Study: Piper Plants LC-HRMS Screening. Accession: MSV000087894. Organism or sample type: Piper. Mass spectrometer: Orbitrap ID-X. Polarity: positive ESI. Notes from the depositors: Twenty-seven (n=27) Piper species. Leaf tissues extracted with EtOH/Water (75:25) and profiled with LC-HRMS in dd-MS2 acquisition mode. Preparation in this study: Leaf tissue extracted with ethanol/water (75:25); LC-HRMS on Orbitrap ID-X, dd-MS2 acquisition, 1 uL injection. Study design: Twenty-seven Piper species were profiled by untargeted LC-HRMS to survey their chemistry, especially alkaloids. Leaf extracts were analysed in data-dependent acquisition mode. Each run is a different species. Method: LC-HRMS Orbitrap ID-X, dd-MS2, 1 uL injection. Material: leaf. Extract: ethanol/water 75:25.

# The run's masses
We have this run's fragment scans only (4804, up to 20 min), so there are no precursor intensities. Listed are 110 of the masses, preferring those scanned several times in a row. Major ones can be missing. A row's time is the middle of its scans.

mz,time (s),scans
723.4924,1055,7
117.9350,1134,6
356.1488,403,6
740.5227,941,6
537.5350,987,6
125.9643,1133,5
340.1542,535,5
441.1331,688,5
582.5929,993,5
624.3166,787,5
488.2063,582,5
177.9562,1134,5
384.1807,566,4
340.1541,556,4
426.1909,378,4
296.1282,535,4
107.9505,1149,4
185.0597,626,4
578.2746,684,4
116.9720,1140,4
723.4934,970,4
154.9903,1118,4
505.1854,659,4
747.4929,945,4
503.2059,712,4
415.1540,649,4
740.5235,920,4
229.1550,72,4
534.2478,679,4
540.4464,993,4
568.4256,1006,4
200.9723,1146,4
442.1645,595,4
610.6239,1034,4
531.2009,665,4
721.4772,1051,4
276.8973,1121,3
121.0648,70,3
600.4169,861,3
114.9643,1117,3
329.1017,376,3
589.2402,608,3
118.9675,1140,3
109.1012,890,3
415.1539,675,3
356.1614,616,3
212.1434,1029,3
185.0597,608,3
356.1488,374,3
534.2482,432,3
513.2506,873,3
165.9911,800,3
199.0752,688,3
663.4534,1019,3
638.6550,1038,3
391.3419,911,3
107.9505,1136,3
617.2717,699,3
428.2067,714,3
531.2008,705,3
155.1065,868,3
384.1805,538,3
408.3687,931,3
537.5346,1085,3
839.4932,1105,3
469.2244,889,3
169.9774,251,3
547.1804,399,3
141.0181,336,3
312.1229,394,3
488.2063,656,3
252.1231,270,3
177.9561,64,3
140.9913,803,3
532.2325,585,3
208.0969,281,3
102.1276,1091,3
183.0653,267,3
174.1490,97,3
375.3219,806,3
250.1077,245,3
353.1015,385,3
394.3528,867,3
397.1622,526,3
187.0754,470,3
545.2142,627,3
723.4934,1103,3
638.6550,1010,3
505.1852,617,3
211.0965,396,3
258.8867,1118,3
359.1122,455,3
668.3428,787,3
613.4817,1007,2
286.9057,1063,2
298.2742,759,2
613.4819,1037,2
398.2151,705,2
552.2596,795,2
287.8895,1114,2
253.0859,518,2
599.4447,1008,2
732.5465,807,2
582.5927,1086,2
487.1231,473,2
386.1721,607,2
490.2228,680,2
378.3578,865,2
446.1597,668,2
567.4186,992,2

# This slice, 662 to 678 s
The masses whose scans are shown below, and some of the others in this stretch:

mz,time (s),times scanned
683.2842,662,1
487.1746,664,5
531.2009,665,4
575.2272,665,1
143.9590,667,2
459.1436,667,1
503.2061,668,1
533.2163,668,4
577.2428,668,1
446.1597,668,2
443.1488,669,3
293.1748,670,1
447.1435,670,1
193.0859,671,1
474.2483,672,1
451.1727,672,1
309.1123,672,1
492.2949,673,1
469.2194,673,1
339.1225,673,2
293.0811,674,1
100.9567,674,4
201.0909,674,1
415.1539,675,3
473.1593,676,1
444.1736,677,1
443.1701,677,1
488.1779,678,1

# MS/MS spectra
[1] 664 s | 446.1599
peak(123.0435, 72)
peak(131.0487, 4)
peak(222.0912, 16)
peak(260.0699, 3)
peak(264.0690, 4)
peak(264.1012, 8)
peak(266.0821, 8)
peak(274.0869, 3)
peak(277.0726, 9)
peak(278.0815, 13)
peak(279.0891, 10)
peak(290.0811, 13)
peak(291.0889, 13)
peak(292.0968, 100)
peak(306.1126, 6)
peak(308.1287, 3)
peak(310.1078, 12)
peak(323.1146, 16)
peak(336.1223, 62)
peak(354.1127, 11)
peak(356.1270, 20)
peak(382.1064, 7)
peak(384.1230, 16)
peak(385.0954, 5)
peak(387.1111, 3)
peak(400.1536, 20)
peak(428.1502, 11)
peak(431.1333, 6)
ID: The ion is C26H24NO6+. Confidence 1.00.
Peak formulas, by exact mass:
  123.0435 C7H7O2+
  222.0912 C15H12NO+
  264.1012 C17H14NO2+
  290.0811 C18H12NO3+
  291.0889 C18H13NO3+•
  292.0968 C18H14NO3+
  306.1126 C19H16NO3+
  323.1146 C19H17NO4+•
  336.1223 C20H18NO4+
  354.1127 C23H16NO3+
  356.1270 C23H18NO3+
  382.1064 C24H16NO4+
  384.1230 C24H18NO4+
  400.1536 C25H22NO4+

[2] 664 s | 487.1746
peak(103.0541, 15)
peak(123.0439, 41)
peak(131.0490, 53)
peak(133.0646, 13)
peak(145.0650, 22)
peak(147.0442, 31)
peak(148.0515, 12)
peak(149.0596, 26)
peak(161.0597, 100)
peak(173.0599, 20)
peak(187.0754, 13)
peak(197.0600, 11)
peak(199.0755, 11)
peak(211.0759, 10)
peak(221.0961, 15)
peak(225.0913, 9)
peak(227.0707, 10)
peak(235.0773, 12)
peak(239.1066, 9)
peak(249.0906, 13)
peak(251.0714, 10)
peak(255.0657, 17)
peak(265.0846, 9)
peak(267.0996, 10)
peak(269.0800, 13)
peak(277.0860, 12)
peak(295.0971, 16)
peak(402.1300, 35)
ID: By mass alone: 123.0439 C7H7O2+, 103.0541 C8H7+.

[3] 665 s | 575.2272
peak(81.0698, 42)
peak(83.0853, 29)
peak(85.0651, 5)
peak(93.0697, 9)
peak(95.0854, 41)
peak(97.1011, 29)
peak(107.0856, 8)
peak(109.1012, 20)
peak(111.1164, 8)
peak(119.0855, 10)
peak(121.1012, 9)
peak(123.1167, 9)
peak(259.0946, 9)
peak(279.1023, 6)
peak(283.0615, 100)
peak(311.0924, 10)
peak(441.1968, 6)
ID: By mass alone: 123.1167 C9H15+, 121.1012 C9H13+, 119.0855 C9H11+, 111.1164 C8H15+, 109.1012 C8H13+, 107.0856 C8H11+, 97.1011 C7H13+, 95.0854 C7H11+, 93.0697 C7H9+, 85.0651 C5H9O+, 83.0853 C6H11+, 81.0698 C6H9+.

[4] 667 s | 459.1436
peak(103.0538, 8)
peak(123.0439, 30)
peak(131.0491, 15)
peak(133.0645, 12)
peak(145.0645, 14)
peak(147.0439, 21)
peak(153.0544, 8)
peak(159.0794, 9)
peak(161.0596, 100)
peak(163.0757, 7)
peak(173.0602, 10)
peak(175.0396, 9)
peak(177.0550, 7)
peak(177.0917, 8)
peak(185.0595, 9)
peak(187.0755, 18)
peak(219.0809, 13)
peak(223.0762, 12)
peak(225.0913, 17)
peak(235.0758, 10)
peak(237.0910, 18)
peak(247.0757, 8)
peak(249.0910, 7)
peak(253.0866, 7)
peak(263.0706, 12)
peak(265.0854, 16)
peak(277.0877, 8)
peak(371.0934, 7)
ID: Ion C27H23O7+, likely [M+H]+ of C27H22O7; structure open. Confidence 0.76.
Peak formulas, by exact mass:
  103.0538 C8H7+
  123.0439 C7H7O2+
  131.0491 C9H7O+
  133.0645 C9H9O+
  145.0645 C10H9O+
  147.0439 C9H7O2+
  153.0544 C8H9O3+
  159.0794 C11H11O+
  161.0596 C10H9O2+
  163.0757 C10H11O2+
  173.0602 C11H9O2+
  177.0550 C10H9O3+
  185.0595 C12H9O2+
  187.0755 C12H11O2+
  225.0913 C15H13O2+
  235.0758 C16H11O2+
  237.0910 C16H13O2+
  247.0757 C17H11O2+
  249.0910 C17H13O2+
  263.0706 C17H11O3+
  265.0854 C17H13O3+

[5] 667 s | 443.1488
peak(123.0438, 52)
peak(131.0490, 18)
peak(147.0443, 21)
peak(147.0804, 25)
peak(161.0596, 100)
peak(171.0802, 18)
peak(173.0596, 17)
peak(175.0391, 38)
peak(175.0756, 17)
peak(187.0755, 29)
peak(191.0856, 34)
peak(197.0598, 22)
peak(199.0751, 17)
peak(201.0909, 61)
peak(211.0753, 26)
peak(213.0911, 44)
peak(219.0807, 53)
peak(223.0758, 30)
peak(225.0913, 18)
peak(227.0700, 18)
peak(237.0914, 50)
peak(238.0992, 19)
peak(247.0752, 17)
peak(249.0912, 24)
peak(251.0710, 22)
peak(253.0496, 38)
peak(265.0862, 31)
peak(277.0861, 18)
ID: Ion C27H23O6+, likely [M+H]+ of C27H22O6; structure open. Confidence 0.93. Class: 2-arylbenzofuran flavonoids.
Peak formulas, by exact mass:
  123.0438 C7H7O2+
  131.0490 C9H7O+
  147.0443 C9H7O2+
  147.0804 C10H11O+
  161.0596 C10H9O2+
  171.0802 C12H11O+
  173.0596 C11H9O2+
  175.0391 C10H7O3+
  175.0756 C11H11O2+
  187.0755 C12H11O2+
  191.0856 C15H11+
  197.0598 C13H9O2+
  199.0751 C13H11O2+
  201.0909 C13H13O2+
  211.0753 C14H11O2+
  213.0911 C14H13O2+
  219.0807 C16H11O+
  223.0758 C15H11O2+
  225.0913 C15H13O2+
  227.0700 C14H11O3+
  237.0914 C16H13O2+
  238.0992 C16H14O2+•
  247.0752 C17H11O2+
  249.0912 C17H13O2+
  253.0496 C15H9O4+
  265.0862 C17H13O3+
  277.0861 C18H13O3+
Structure candidates for C27H22O6 [M+H]+, most likely first:
  Mulberrofuran H, CC12C=C(c3c(O)cc(-c4cc5ccc(O)cc5o4)cc3O)CC(C1)c1ccc(O)cc1O2 60%
  not listed 40%

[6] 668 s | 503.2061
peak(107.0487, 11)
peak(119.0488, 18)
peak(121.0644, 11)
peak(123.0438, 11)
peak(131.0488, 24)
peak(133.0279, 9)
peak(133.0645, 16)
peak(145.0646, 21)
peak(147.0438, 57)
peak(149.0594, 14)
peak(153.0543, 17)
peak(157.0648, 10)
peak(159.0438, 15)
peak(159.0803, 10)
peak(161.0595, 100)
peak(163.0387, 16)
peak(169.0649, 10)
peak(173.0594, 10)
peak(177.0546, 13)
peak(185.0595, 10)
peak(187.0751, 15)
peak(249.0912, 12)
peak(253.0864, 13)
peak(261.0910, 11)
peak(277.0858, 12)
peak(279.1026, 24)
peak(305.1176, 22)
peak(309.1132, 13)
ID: Candidate ion formulas, none certain: C25H36NaO7S+, score 0.10. By mass alone: 153.0543 C8H9O3+, 123.0438 C7H7O2+, 121.0644 C8H9O+, 107.0487 C7H7O+.

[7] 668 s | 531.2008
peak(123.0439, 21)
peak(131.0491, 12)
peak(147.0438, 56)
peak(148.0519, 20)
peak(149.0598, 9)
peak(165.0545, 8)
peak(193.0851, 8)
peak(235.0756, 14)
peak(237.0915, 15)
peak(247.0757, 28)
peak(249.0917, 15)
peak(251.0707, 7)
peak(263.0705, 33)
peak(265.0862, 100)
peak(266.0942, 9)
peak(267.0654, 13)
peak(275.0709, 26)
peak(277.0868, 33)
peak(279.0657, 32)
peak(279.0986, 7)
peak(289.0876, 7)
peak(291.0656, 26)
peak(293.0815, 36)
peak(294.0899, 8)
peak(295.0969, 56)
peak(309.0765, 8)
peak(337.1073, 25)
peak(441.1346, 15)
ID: Candidate ion formulas, none certain: C26H36NaO8S+, score 0.10. By mass alone: 123.0439 C7H7O2+.

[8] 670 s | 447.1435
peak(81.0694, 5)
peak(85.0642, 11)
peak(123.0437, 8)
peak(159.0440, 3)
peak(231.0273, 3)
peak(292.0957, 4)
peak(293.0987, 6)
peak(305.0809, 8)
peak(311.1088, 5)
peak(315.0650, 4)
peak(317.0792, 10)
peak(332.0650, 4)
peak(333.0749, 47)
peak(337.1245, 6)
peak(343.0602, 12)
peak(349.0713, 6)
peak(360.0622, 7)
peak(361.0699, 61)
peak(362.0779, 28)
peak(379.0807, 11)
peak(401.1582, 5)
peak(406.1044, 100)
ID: Tentative composition C26H23O7+. Confidence 0.83.
Peak formulas, by exact mass:
  81.0694 C6H9+
  85.0642 C5H9O+
  123.0437 C7H7O2+
  305.0809 C19H13O4+
  315.0650 C20H11O4+
  317.0792 C20H13O4+
  333.0749 C20H13O5+
  343.0602 C21H11O5+
  361.0699 C21H13O6+
  362.0779 C21H14O6+•
  379.0807 C21H15O7+
  406.1044 C23H18O7+•

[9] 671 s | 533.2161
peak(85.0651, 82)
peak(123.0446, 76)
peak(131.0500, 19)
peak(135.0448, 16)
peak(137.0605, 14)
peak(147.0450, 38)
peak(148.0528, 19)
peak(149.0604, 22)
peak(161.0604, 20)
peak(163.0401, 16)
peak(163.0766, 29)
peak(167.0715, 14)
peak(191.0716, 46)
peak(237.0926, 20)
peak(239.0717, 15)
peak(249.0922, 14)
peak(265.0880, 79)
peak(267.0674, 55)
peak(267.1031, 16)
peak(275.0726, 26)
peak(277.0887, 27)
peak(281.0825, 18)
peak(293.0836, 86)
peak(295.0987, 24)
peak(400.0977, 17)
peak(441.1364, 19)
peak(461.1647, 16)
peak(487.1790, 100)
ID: By mass alone: 85.0651 C5H9O+.

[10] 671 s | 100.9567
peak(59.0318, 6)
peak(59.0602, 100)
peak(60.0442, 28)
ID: Unknown.

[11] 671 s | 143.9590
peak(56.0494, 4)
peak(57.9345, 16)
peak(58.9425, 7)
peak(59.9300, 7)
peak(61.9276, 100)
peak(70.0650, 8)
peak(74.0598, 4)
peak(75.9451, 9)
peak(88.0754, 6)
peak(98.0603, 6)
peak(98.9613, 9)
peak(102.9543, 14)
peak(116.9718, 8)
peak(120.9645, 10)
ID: Reads as inorganic or metal-containing ion. Confidence 0.80.

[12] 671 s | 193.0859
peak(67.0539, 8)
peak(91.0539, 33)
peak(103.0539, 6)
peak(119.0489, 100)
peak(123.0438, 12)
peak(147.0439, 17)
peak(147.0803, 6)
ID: The ion is C11H13O3+. Confidence 1.00.
Peak formulas, by exact mass:
  67.0539 C5H7+
  91.0539 C7H7+
  103.0539 C8H7+
  119.0489 C8H7O+
  123.0438 C7H7O2+
  147.0439 C9H7O2+
  147.0803 C10H11O+

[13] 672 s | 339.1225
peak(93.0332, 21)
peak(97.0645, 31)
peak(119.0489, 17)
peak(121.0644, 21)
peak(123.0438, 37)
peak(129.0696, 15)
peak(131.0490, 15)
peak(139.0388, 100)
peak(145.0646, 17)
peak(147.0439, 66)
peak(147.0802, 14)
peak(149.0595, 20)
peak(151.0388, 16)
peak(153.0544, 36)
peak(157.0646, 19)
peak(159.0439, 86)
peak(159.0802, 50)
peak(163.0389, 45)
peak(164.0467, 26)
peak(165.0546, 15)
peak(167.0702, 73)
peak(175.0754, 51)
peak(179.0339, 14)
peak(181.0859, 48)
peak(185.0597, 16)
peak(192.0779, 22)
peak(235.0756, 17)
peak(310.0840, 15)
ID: The ion is C20H19O5+. Confidence 0.99. Class: Isoflavonoids.
Peak formulas, by exact mass:
  93.0332 C6H5O+
  97.0645 C6H9O+
  119.0489 C8H7O+
  121.0644 C8H9O+
  123.0438 C7H7O2+
  129.0696 C10H9+
  131.0490 C9H7O+
  139.0388 C7H7O3+
  145.0646 C10H9O+
  147.0439 C9H7O2+
  147.0802 C10H11O+
  149.0595 C9H9O2+
  151.0388 C8H7O3+
  153.0544 C8H9O3+
  157.0646 C11H9O+
  159.0439 C10H7O2+
  159.0802 C11H11O+
  163.0389 C9H7O3+
  164.0467 C9H8O3+•
  165.0546 C9H9O3+
  167.0702 C9H11O3+
  175.0754 C11H11O2+
  179.0339 C9H7O4+
  181.0859 C10H13O3+
  185.0597 C12H9O2+
  192.0779 C11H12O3+•
  235.0756 C16H11O2+

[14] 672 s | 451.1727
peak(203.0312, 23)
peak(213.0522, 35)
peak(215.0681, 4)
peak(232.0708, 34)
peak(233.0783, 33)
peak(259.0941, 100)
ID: Candidate ion formulas, none certain: C24H28NaO7+, score 0.69. The first would be C24H28O7 as [M+Na]+. Assuming C24H28NaO7+: peaks explained: 259.0941 C13H16NaO4+, 233.0783 C11H14NaO4+, 213.0522 C11H10NaO3+, 203.0312 C9H8NaO4+.

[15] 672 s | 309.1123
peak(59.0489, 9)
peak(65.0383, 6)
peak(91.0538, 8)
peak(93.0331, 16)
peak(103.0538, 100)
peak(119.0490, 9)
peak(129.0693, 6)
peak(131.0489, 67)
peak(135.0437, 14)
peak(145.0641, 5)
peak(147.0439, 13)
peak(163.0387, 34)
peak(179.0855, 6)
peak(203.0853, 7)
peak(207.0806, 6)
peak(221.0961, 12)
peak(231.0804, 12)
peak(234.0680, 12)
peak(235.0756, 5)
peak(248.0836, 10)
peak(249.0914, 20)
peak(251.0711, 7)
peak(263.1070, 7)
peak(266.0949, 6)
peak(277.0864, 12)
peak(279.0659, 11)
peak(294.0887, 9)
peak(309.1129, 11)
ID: The ion is C19H17O4+. Confidence 1.00.
Peak formulas, by exact mass:
  59.0489 C3H7O+
  65.0383 C5H5+
  91.0538 C7H7+
  93.0331 C6H5O+
  103.0538 C8H7+
  119.0490 C8H7O+
  129.0693 C10H9+
  131.0489 C9H7O+
  135.0437 C8H7O2+
  145.0641 C10H9O+
  147.0439 C9H7O2+
  163.0387 C9H7O3+
  179.0855 C14H11+
  203.0853 C16H11+
  207.0806 C15H11O+
  221.0961 C16H13O+
  231.0804 C17H11O+
  235.0756 C16H11O2+
  249.0914 C17H13O2+
  263.1070 C18H15O2+
  309.1129 C19H17O4+ (precursor)

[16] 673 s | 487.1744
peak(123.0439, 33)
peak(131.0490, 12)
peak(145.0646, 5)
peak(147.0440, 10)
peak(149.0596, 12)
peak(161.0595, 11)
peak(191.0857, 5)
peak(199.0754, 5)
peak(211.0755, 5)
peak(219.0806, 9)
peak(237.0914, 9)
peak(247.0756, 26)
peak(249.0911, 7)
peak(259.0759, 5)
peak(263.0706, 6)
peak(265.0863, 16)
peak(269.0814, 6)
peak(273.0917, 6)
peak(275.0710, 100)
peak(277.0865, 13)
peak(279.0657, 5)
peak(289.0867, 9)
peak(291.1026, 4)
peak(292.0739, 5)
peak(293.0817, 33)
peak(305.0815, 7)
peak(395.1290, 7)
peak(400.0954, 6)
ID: Reads as calcium adduct ion (CaC17H37NO10S+). Confidence 0.61.

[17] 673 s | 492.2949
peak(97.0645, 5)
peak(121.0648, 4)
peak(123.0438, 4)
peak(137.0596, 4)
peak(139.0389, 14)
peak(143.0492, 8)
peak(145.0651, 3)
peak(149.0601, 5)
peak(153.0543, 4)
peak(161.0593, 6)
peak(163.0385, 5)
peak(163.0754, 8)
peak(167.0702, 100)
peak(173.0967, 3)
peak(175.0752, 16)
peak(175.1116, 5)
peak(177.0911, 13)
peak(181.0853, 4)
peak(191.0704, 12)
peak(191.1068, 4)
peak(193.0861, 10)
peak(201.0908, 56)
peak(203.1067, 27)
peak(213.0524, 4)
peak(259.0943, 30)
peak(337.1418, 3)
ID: By mass alone: 167.0702 C9H11O3+, 139.0389 C7H7O3+, 97.0645 C6H9O+.

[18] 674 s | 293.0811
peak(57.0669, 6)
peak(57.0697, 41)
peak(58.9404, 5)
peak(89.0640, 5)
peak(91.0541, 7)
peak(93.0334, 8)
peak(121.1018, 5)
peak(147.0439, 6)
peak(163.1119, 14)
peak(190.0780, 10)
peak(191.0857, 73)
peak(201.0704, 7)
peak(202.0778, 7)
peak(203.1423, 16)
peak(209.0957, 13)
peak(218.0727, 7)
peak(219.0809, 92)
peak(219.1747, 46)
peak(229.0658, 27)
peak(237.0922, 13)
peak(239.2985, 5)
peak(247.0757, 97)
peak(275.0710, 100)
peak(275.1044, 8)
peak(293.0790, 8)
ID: Ion C18H13O4+, likely [M+H]+ of C18H12O4; structure open. Confidence 0.72.
Peak formulas, by exact mass:
  91.0541 C7H7+
  93.0334 C6H5O+
  147.0439 C9H7O2+
  190.0780 C15H10+•
  191.0857 C15H11+
  201.0704 C16H9+
  209.0957 C15H13O+
  219.0809 C16H11O+
  247.0757 C17H11O2+
  293.0790 C18H13O4+ (precursor)

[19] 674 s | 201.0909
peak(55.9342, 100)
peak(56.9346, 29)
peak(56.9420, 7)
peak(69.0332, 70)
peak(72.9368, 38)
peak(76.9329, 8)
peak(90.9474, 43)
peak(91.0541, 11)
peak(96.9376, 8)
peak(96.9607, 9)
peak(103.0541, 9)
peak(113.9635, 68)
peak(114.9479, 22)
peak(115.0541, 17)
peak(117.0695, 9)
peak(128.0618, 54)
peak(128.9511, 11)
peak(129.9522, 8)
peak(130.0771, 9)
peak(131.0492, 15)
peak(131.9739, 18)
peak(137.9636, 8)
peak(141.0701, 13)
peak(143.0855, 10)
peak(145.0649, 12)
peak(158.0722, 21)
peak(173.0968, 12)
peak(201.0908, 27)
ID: The ion is C13H13O2+. A better scan would help confirm this. Much of the strong signal is not assigned to this ion.

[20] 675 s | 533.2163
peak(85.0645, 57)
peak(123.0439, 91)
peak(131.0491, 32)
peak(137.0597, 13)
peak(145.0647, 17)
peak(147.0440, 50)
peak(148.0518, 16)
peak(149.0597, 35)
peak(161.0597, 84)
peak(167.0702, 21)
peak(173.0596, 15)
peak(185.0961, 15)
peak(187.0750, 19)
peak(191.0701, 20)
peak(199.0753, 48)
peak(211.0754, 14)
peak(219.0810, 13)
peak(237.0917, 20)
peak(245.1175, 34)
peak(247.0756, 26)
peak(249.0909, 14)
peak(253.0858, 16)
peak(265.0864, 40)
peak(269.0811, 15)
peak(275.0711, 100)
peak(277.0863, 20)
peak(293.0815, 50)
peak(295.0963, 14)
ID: By mass alone: 167.0702 C9H11O3+, 137.0597 C8H9O2+, 123.0439 C7H7O2+, 85.0645 C5H9O+.

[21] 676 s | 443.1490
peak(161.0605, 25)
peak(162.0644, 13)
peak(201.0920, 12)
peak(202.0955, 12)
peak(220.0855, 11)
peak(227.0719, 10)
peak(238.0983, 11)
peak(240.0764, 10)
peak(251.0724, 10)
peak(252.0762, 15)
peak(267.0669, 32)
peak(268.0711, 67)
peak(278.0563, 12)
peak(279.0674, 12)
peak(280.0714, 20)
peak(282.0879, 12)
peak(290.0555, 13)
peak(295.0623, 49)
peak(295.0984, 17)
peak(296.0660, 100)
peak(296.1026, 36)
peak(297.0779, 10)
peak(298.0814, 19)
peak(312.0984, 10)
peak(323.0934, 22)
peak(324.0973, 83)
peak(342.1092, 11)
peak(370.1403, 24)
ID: Tentative composition C27H23O6+. A better scan would help confirm this.

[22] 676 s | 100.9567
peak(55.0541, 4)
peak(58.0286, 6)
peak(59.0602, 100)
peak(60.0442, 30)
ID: Unassigned.

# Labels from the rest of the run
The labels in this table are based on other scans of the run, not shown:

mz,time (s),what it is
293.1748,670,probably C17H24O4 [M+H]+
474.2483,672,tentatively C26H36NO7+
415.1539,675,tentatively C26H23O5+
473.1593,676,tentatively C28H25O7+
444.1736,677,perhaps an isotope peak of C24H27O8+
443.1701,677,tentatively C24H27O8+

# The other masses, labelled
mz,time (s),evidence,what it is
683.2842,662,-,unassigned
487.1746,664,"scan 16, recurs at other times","probably a calcium adduct ion (perhaps background, or a peak's tail)"
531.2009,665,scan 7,unassigned
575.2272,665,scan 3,unassigned
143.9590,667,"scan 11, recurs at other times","probably an inorganic or metal-containing ion (perhaps background, or a peak's tail)"
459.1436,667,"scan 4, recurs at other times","probably C27H22O7 [M+H]+ (perhaps background, or a peak's tail)"
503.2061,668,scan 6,unassigned
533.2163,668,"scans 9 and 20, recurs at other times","unassigned (perhaps background, or a peak's tail)"
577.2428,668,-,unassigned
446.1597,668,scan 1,C26H24NO6+
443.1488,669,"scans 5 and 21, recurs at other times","probably C27H22O6 [M+H]+ (perhaps background, or a peak's tail)"
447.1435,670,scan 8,tentatively C26H23O7+
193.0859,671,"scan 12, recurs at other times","C11H13O3+ (perhaps background, or a peak's tail)"
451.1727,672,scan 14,unassigned
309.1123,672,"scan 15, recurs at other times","C19H17O4+ (perhaps background, or a peak's tail)"
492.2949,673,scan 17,unassigned
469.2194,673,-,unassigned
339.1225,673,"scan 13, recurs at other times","C20H19O5+ (perhaps background, or a peak's tail)"
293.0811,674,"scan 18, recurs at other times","probably C18H12O4 [M+H]+ (perhaps background, or a peak's tail)"
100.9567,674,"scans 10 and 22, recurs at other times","unassigned (perhaps background, or a peak's tail)"
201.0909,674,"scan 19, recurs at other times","probably C13H13O2+ (the spectrum may be mixed) (perhaps background, or a peak's tail)"
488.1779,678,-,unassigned